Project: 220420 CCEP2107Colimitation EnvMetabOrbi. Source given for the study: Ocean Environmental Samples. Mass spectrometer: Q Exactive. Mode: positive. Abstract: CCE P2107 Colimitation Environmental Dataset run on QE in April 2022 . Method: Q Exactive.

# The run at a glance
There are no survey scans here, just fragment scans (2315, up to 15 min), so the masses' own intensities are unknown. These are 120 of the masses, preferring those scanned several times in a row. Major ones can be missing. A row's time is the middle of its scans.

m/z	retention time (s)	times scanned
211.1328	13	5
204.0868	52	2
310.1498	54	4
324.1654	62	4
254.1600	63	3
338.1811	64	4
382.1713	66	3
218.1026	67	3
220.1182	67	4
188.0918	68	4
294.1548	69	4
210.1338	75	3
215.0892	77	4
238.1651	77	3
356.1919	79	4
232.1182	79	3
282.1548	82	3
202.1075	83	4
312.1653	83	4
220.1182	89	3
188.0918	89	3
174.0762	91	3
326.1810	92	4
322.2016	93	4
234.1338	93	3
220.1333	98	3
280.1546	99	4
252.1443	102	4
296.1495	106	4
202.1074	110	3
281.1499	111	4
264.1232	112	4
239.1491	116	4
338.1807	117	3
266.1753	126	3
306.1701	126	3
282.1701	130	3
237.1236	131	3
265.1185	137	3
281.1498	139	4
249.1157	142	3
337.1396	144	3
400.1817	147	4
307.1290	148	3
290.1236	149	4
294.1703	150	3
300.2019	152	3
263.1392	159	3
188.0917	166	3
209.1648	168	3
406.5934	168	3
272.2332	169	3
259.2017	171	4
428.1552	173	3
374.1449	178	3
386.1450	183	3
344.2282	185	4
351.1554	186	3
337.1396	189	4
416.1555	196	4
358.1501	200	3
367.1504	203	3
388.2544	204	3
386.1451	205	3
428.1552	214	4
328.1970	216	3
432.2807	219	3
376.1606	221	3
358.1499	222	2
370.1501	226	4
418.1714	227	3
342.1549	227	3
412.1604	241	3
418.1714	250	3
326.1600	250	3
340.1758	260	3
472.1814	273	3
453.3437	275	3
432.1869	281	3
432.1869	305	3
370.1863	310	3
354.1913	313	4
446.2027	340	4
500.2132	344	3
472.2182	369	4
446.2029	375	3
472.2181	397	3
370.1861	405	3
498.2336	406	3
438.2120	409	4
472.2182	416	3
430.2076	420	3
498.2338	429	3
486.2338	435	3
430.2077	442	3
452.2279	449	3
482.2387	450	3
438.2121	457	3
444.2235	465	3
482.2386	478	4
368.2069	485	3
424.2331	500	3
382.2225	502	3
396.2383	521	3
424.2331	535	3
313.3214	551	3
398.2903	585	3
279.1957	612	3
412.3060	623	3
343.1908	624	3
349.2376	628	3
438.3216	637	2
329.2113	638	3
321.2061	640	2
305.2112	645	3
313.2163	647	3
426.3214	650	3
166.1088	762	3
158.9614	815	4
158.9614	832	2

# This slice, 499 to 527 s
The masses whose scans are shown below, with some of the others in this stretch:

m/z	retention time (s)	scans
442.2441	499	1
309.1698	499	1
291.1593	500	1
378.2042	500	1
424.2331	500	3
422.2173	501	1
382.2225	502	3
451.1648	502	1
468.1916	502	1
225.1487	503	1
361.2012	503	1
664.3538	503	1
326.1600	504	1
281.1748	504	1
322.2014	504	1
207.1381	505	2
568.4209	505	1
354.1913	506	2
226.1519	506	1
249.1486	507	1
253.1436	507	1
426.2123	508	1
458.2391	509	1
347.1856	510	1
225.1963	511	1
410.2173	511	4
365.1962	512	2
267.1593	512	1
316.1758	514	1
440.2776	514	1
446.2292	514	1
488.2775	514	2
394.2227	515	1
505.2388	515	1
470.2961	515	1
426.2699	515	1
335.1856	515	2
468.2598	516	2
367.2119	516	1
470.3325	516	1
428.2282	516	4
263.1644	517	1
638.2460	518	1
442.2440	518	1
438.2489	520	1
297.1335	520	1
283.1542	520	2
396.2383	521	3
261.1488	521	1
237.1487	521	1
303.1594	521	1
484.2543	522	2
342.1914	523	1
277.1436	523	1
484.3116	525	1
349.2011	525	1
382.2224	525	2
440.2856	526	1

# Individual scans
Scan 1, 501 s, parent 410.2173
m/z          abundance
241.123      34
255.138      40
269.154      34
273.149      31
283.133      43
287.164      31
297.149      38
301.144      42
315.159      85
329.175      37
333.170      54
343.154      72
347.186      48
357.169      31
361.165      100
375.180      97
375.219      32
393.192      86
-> Likely formula C21H28O7 ([M+NH4]+, ion C21H32NO7+). Confidence 0.93.
Peak assignments: 393.192 C21H29O7+ | 375.180 C21H27O6+ | 361.165 C20H25O6+ | 357.169 C21H25O5+ | 347.186 C20H27O5+ | 343.154 C20H23O5+ | 333.170 C19H25O5+ | 329.175 C20H25O4+ | 315.159 C19H23O4+ | 301.144 C18H21O4+ | 297.149 C19H21O3+ | 287.164 C18H23O3+ | 283.133 C18H19O3+ | 273.149 C17H21O3+ | 269.154 C18H21O2+

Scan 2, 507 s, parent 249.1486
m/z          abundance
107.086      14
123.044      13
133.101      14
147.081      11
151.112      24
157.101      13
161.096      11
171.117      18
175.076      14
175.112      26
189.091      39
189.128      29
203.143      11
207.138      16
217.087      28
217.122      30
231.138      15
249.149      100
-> Ion formula C15H21O3+; adduct and structure open. Confidence 1.00.
Peak assignments: 249.149 C15H21O3+ (precursor) | 231.138 C15H19O2+ | 217.122 C14H17O2+ | 207.138 C13H19O2+ | 203.143 C14H19O+ | 189.128 C13H17O+ | 189.091 C12H13O2+ | 175.112 C12H15O+ | 175.076 C11H11O2+ | 171.117 C13H15+ | 161.096 C11H13O+ | 157.101 C12H13+ | 151.112 C10H15O+ | 147.081 C10H11O+ | 133.101 C10H13+ | 123.044 C7H7O2+ | 107.086 C8H11+

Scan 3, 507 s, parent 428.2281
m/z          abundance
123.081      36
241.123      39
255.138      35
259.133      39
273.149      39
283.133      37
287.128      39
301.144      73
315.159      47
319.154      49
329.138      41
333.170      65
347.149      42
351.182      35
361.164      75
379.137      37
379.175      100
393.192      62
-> Likely formula C21H30O8 ([M+NH4]+, ion C21H34NO8+). Confidence 0.96.
Peak assignments: 393.192 C21H29O7+ | 379.175 C20H27O7+ | 361.164 C20H25O6+ | 351.182 C19H27O6+ | 347.149 C19H23O6+ | 333.170 C19H25O5+ | 329.138 C19H21O5+ | 319.154 C18H23O5+ | 315.159 C19H23O4+ | 301.144 C18H21O4+ | 283.133 C18H19O3+ | 123.081 C8H11O+

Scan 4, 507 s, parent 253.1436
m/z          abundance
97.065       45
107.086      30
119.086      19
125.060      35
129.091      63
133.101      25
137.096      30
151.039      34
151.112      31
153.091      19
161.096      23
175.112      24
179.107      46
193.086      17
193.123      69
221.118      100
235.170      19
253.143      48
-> Ion formula C14H21O4+; adduct and structure open. Confidence 1.00.
Peak assignments: 253.143 C14H21O4+ (precursor) | 221.118 C13H17O3+ | 193.123 C12H17O2+ | 193.086 C11H13O3+ | 179.107 C11H15O2+ | 175.112 C12H15O+ | 161.096 C11H13O+ | 153.091 C9H13O2+ | 151.112 C10H15O+ | 151.039 C8H7O3+ | 137.096 C9H13O+ | 133.101 C10H13+ | 129.091 C7H13O2+ | 125.060 C7H9O2+ | 119.086 C9H11+ | 107.086 C8H11+ | 97.065 C6H9O+

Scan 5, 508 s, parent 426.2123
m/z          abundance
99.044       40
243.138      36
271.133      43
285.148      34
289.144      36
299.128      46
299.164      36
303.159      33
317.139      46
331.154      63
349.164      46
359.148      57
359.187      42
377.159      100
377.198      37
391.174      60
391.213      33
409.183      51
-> Likely formula C21H28O8 ([M+NH4]+, ion C21H32NO8+). Confidence 0.98.
Peak assignments: 391.174 C21H27O7+ | 377.159 C20H25O7+ | 359.148 C20H23O6+ | 349.164 C19H25O6+ | 331.154 C19H23O5+ | 317.139 C18H21O5+ | 303.159 C18H23O4+ | 299.164 C19H23O3+ | 299.128 C18H19O4+ | 289.144 C17H21O4+ | 285.148 C18H21O3+ | 243.138 C16H19O2+ | 99.044 C5H7O2+

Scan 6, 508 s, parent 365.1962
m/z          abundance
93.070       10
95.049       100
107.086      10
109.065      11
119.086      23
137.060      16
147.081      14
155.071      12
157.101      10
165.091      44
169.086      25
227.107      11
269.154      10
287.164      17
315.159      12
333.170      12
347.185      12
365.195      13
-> Ion formula C20H29O6+; adduct and structure open. Confidence 1.00.
Peak assignments: 365.195 C20H29O6+ (precursor) | 347.185 C20H27O5+ | 333.170 C19H25O5+ | 315.159 C19H23O4+ | 287.164 C18H23O3+ | 269.154 C18H21O2+ | 169.086 C9H13O3+ | 165.091 C10H13O2+ | 157.101 C12H13+ | 155.071 C8H11O3+ | 147.081 C10H11O+ | 137.060 C8H9O2+ | 119.086 C9H11+ | 109.065 C7H9O+ | 107.086 C8H11+ | 95.049 C6H7O+ | 93.070 C7H9+

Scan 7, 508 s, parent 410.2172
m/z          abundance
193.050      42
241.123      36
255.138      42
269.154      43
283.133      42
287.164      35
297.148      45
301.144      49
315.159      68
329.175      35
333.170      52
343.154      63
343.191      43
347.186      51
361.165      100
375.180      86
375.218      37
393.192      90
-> Likely formula C21H28O7 ([M+NH4]+, ion C21H32NO7+). Confidence 0.98.
Peak assignments: 393.192 C21H29O7+ | 375.180 C21H27O6+ | 361.165 C20H25O6+ | 347.186 C20H27O5+ | 343.154 C20H23O5+ | 333.170 C19H25O5+ | 329.175 C20H25O4+ | 315.159 C19H23O4+ | 301.144 C18H21O4+ | 297.148 C19H21O3+ | 287.164 C18H23O3+ | 283.133 C18H19O3+ | 269.154 C18H21O2+ | 193.050 C10H9O4+

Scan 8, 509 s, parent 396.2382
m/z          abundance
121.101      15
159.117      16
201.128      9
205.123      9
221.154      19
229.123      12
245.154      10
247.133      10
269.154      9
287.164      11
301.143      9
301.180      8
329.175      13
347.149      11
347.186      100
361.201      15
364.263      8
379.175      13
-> Likely formula C21H30O6 ([M+NH4]+, ion C21H34NO6+). Confidence 0.97.
Peak assignments: 361.201 C21H29O5+ | 347.186 C20H27O5+ | 329.175 C20H25O4+ | 301.180 C19H25O3+ | 301.143 C18H21O4+ | 287.164 C18H23O3+ | 269.154 C18H21O2+ | 247.133 C15H19O3+ | 245.154 C16H21O2+ | 221.154 C14H21O2+ | 205.123 C13H17O2+ | 201.128 C14H17O+ | 159.117 C12H15+ | 121.101 C9H13+

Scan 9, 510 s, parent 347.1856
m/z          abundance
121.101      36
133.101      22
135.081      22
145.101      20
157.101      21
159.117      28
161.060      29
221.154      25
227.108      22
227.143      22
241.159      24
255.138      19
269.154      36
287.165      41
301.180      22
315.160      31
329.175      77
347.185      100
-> Ion formula C20H27O5+; adduct and structure open. Confidence 1.00.
Peak assignments: 347.185 C20H27O5+ (precursor) | 329.175 C20H25O4+ | 315.160 C19H23O4+ | 301.180 C19H25O3+ | 287.165 C18H23O3+ | 269.154 C18H21O2+ | 255.138 C17H19O2+ | 241.159 C17H21O+ | 227.143 C16H19O+ | 227.108 C15H15O2+ | 221.154 C14H21O2+ | 161.060 C10H9O2+ | 159.117 C12H15+ | 157.101 C12H13+ | 145.101 C11H13+ | 135.081 C9H11O+ | 133.101 C10H13+ | 121.101 C9H13+

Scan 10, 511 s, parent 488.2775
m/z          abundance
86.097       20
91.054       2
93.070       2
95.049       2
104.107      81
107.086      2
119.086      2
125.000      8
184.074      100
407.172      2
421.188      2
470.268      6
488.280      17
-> LPC 16:4, C24H42NO7P, [M+H]+; lysophosphatidylcholine by its class-specific fragments. Double-bond position and branching are not determined.
Peak assignments: 488.280 C24H43NO7P+ (precursor) | 470.268 C24H41NO6P+ | 184.074 C5H15NO4P+ | 125.000 C2H6O4P+ | 104.107 C5H14NO+ | 86.097 C5H12N+

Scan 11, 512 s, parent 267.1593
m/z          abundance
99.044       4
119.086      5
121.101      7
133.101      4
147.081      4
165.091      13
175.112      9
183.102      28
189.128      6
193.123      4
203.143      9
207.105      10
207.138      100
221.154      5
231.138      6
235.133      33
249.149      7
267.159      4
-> Ion formula C15H23O4+; adduct and structure open. Confidence 1.00.
Peak assignments: 267.159 C15H23O4+ (precursor) | 249.149 C15H21O3+ | 235.133 C14H19O3+ | 231.138 C15H19O2+ | 221.154 C14H21O2+ | 207.138 C13H19O2+ | 203.143 C14H19O+ | 189.128 C13H17O+ | 183.102 C10H15O3+ | 175.112 C12H15O+ | 165.091 C10H13O2+ | 147.081 C10H11O+ | 133.101 C10H13+ | 121.101 C9H13+ | 119.086 C9H11+

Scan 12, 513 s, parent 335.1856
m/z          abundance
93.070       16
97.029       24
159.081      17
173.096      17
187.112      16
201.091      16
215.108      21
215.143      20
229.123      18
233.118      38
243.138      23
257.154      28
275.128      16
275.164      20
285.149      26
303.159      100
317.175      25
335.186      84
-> Ion formula C19H27O5+; adduct and structure open. Confidence 1.00.
Peak assignments: 335.186 C19H27O5+ (precursor) | 317.175 C19H25O4+ | 303.159 C18H23O4+ | 285.149 C18H21O3+ | 275.164 C17H23O3+ | 275.128 C16H19O4+ | 257.154 C17H21O2+ | 243.138 C16H19O2+ | 233.118 C14H17O3+ | 229.123 C15H17O2+ | 215.143 C15H19O+ | 215.108 C14H15O2+ | 201.091 C13H13O2+ | 187.112 C13H15O+ | 173.096 C12H13O+ | 159.081 C11H11O+ | 97.029 C5H5O2+ | 93.070 C7H9+

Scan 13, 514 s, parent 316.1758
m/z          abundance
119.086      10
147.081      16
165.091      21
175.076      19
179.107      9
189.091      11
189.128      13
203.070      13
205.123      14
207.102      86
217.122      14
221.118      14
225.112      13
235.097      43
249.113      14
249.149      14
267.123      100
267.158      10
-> Ion formula C15H26NO6+; adduct and structure open. Confidence 1.00.
Peak assignments: 267.123 C14H19O5+ | 249.113 C14H17O4+ | 235.097 C13H15O4+ | 225.112 C12H17O4+ | 221.118 C13H17O3+ | 217.122 C14H17O2+ | 207.102 C12H15O3+ | 205.123 C13H17O2+ | 203.070 C12H11O3+ | 189.128 C13H17O+ | 189.091 C12H13O2+ | 179.107 C11H15O2+ | 165.091 C10H13O2+ | 147.081 C10H11O+ | 119.086 C9H11+

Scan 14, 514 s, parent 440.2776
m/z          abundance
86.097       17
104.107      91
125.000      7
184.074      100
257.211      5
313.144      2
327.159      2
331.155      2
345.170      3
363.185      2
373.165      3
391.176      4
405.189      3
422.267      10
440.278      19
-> Lipid: LPC 12:0 (C20H42NO7P, [M+H]+).
Peak assignments: 440.278 C20H43NO7P+ (precursor) | 422.267 C20H41NO6P+ | 257.211 C15H29O3+ | 184.074 C5H15NO4P+ | 125.000 C2H6O4P+ | 104.107 C5H14NO+ | 86.097 C5H12N+

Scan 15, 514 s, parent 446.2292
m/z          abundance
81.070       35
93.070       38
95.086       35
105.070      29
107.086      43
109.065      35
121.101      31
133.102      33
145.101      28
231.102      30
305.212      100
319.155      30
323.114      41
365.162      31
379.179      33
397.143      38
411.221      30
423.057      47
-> lysophosphatidylethanolamine; LPE 16:4; C21H36NO7P; [M+H]+.
Peak assignments: 305.212 C19H29O3+ | 231.102 C14H15O3+ | 145.101 C11H13+ | 133.102 C10H13+ | 121.101 C9H13+ | 109.065 C7H9O+ | 107.086 C8H11+ | 105.070 C8H9+ | 95.086 C7H11+ | 93.070 C7H9+ | 81.070 C6H9+

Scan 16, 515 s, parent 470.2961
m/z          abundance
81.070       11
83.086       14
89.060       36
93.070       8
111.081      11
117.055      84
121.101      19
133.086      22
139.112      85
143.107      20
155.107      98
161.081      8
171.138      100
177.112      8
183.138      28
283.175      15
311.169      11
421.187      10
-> Likely formula C21H40O10 ([M+NH4]+, ion C21H44NO10+). Confidence 0.96.
Peak assignments: 283.175 C12H27O7+ | 183.138 C11H19O2+ | 177.112 C8H17O4+ | 171.138 C10H19O2+ | 161.081 C7H13O4+ | 155.107 C9H15O2+ | 143.107 C8H15O2+ | 139.112 C9H15O+ | 133.086 C6H13O3+ | 121.101 C9H13+ | 117.055 C5H9O3+ | 111.081 C7H11O+ | 93.070 C7H9+ | 89.060 C4H9O2+ | 83.086 C6H11+ | 81.070 C6H9+

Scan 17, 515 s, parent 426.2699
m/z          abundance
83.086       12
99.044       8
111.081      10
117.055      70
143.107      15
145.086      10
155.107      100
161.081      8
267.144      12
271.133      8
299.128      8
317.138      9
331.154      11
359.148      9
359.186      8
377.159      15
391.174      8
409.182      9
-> Likely formula C19H36O9 ([M+NH4]+, ion C19H40NO9+). Confidence 0.94.
Peak assignments: 267.144 C11H23O7+ | 161.081 C7H13O4+ | 155.107 C9H15O2+ | 145.086 C7H13O3+ | 143.107 C8H15O2+ | 117.055 C5H9O3+ | 111.081 C7H11O+ | 99.044 C5H7O2+ | 83.086 C6H11+

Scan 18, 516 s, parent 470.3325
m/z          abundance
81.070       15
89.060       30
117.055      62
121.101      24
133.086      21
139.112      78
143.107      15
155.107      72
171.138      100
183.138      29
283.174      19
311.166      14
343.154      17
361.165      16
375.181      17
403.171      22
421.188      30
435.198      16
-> Likely formula C22H44O9 ([M+NH4]+, ion C22H48NO9+). Confidence 0.94.
Peak assignments: 183.138 C11H19O2+ | 171.138 C10H19O2+ | 155.107 C9H15O2+ | 143.107 C8H15O2+ | 139.112 C9H15O+ | 133.086 C6H13O3+ | 121.101 C9H13+ | 117.055 C5H9O3+ | 89.060 C4H9O2+ | 81.070 C6H9+

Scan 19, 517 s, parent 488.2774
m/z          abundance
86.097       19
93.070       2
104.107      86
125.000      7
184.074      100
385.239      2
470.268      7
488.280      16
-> lysophosphatidylcholine; LPC 16:4; C24H42NO7P; [M+H]+.
Peak assignments: 488.280 C24H43NO7P+ (precursor) | 470.268 C24H41NO6P+ | 184.074 C5H15NO4P+ | 125.000 C2H6O4P+ | 104.107 C5H14NO+ | 86.097 C5H12N+

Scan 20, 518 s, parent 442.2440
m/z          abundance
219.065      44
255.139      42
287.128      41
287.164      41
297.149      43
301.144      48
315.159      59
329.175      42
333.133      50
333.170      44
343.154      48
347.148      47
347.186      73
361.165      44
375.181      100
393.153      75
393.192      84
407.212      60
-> Likely formula C22H32O8 ([M+NH4]+, ion C22H36NO8+). Confidence 0.95.
Peak assignments: 393.192 C21H29O7+ | 375.181 C21H27O6+ | 361.165 C20H25O6+ | 347.186 C20H27O5+ | 343.154 C20H23O5+ | 333.170 C19H25O5+ | 329.175 C20H25O4+ | 315.159 C19H23O4+ | 297.149 C19H21O3+ | 219.065 C12H11O4+

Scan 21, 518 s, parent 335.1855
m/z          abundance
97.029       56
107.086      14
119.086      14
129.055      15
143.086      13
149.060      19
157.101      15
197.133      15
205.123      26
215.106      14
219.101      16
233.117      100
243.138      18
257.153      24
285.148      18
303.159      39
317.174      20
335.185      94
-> Ion formula C19H27O5+; adduct and structure open. Confidence 1.00.
Peak assignments: 335.185 C19H27O5+ (precursor) | 317.174 C19H25O4+ | 303.159 C18H23O4+ | 285.148 C18H21O3+ | 257.153 C17H21O2+ | 243.138 C16H19O2+ | 233.117 C14H17O3+ | 219.101 C13H15O3+ | 215.106 C14H15O2+ | 205.123 C13H17O2+ | 197.133 C15H17+ | 157.101 C12H13+ | 149.060 C9H9O2+ | 143.086 C11H11+ | 129.055 C6H9O3+ | 119.086 C9H11+ | 107.086 C8H11+ | 97.029 C5H5O2+

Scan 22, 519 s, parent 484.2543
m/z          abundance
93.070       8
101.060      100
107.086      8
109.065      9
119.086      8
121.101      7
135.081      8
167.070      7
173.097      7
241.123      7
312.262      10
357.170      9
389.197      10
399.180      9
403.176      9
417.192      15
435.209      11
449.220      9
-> Likely formula C24H34O9 ([M+NH4]+, ion C24H38NO9+). Confidence 0.93.
Peak assignments: 417.192 C23H29O7+ | 403.176 C22H27O7+ | 399.180 C23H27O6+ | 389.197 C22H29O6+ | 357.170 C21H25O5+ | 241.123 C16H17O2+ | 173.097 C12H13O+ | 167.070 C9H11O3+ | 135.081 C9H11O+ | 121.101 C9H13+ | 119.086 C9H11+ | 109.065 C7H9O+ | 107.086 C8H11+ | 101.060 C5H9O2+ | 93.070 C7H9+

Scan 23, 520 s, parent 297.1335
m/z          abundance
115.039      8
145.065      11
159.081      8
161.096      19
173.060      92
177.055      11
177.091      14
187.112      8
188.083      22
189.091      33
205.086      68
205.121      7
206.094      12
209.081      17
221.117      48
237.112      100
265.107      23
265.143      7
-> Likely formula C15H20O6 ([M+H]+, ion C15H21O6+). Confidence 0.90.
Peak assignments: 265.107 C14H17O5+ | 237.112 C13H17O4+ | 221.117 C13H17O3+ | 209.081 C11H13O4+ | 206.094 C12H14O3+• | 205.086 C12H13O3+ | 189.091 C12H13O2+ | 188.083 C12H12O2+• | 187.112 C13H15O+ | 177.091 C11H13O2+ | 177.055 C10H9O3+ | 161.096 C11H13O+ | 159.081 C11H11O+ | 145.065 C10H9O+ | 115.039 C5H7O3+

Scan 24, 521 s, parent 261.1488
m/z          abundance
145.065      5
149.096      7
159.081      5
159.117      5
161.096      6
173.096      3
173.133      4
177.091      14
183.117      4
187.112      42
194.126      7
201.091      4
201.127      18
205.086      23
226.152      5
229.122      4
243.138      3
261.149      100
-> Ion formula C16H21O3+; adduct and structure open. Confidence 1.00.
Peak assignments: 261.149 C16H21O3+ (precursor) | 243.138 C16H19O2+ | 229.122 C15H17O2+ | 205.086 C12H13O3+ | 201.127 C14H17O+ | 201.091 C13H13O2+ | 187.112 C13H15O+ | 183.117 C14H15+ | 177.091 C11H13O2+ | 173.133 C13H17+ | 173.096 C12H13O+ | 161.096 C11H13O+ | 159.117 C12H15+ | 159.081 C11H11O+ | 149.096 C10H13O+ | 145.065 C10H9O+

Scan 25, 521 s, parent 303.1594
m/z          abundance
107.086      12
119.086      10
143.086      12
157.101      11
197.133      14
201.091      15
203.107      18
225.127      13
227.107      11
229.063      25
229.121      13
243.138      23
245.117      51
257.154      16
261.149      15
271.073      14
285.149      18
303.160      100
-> Ion formula C18H23O4+; adduct and structure open. Confidence 1.00.
Peak assignments: 303.160 C18H23O4+ (precursor) | 285.149 C18H21O3+ | 261.149 C16H21O3+ | 257.154 C17H21O2+ | 245.117 C15H17O3+ | 243.138 C16H19O2+ | 227.107 C15H15O2+ | 225.127 C16H17O+ | 203.107 C13H15O2+ | 201.091 C13H13O2+ | 197.133 C15H17+ | 157.101 C12H13+ | 143.086 C11H11+ | 119.086 C9H11+ | 107.086 C8H11+

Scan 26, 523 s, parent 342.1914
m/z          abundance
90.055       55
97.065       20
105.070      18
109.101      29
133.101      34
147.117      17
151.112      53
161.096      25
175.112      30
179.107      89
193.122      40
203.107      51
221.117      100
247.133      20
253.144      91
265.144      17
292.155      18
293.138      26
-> Ion formula C17H28NO6+; adduct and structure open. Confidence 0.97.
Peak assignments: 293.138 C16H21O5+ | 292.155 C16H22NO4+ | 265.144 C15H21O4+ | 253.144 C14H21O4+ | 247.133 C15H19O3+ | 221.117 C13H17O3+ | 193.122 C12H17O2+ | 179.107 C11H15O2+ | 175.112 C12H15O+ | 161.096 C11H13O+ | 151.112 C10H15O+ | 147.117 C11H15+ | 133.101 C10H13+ | 109.101 C8H13+ | 105.070 C8H9+ | 97.065 C6H9O+ | 90.055 C3H8NO2+

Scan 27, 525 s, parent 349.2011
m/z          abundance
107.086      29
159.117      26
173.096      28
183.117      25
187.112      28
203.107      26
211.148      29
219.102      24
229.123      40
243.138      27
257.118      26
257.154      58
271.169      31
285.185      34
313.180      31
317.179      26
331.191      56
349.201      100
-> Ion formula C20H29O5+; adduct and structure open. Confidence 1.00.
Peak assignments: 349.201 C20H29O5+ (precursor) | 331.191 C20H27O4+ | 313.180 C20H25O3+ | 285.185 C19H25O2+ | 271.169 C18H23O2+ | 257.154 C17H21O2+ | 243.138 C16H19O2+ | 229.123 C15H17O2+ | 219.102 C13H15O3+ | 211.148 C16H19+ | 203.107 C13H15O2+ | 187.112 C13H15O+ | 183.117 C14H15+ | 173.096 C12H13O+ | 159.117 C12H15+ | 107.086 C8H11+

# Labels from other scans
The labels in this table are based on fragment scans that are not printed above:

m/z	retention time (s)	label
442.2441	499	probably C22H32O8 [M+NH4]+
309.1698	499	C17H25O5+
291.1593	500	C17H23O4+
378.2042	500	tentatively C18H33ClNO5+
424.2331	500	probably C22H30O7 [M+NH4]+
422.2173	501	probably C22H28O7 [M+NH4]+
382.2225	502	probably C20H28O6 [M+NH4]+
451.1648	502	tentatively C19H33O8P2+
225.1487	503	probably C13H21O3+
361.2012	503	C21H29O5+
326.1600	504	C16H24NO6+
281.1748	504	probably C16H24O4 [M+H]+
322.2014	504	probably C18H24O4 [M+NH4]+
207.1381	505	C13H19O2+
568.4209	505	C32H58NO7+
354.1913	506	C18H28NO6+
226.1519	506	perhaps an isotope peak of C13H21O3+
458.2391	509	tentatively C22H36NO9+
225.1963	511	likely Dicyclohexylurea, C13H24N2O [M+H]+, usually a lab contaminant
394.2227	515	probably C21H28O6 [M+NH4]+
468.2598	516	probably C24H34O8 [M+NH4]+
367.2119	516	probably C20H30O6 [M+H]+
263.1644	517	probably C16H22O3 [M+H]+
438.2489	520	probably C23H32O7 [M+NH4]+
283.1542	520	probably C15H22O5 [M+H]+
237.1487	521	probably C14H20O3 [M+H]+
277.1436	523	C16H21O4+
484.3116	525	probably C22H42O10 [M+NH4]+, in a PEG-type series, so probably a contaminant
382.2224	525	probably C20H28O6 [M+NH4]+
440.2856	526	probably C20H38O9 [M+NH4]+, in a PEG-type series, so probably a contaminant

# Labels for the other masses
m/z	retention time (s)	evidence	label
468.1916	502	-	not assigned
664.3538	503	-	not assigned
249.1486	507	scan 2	C15H21O3+
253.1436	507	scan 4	C14H21O4+
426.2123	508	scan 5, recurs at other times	probably C21H28O8 [M+NH4]+ (perhaps background, or a peak's tail)
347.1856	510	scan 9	C20H27O5+
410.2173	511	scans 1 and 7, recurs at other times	probably C21H28O7 [M+NH4]+ (perhaps background, or a peak's tail)
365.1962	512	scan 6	C20H29O6+
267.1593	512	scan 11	C15H23O4+
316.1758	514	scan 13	C15H26NO6+
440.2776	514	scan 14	LPC 12:0, C20H42NO7P [M+H]+
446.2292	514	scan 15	LPE 16:4, C21H36NO7P [M+H]+
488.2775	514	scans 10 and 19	LPC 16:4, C24H42NO7P [M+H]+
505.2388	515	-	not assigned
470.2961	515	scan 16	probably C21H40O10 [M+NH4]+, in a PEG-type series, so probably a contaminant
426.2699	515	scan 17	probably C19H36O9 [M+NH4]+, in a PEG-type series, so probably a contaminant
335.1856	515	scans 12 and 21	C19H27O5+
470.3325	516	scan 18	probably C22H44O9 [M+NH4]+
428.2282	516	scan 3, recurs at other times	probably C21H30O8 [M+NH4]+ (perhaps background, or a peak's tail)
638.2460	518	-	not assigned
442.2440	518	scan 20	probably C22H32O8 [M+NH4]+
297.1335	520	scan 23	probably C15H20O6 [M+H]+
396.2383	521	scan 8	probably C21H30O6 [M+NH4]+
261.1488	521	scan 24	C16H21O3+
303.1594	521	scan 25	C18H23O4+
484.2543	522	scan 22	probably C24H34O9 [M+NH4]+
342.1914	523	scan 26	C17H28NO6+
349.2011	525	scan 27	C20H29O5+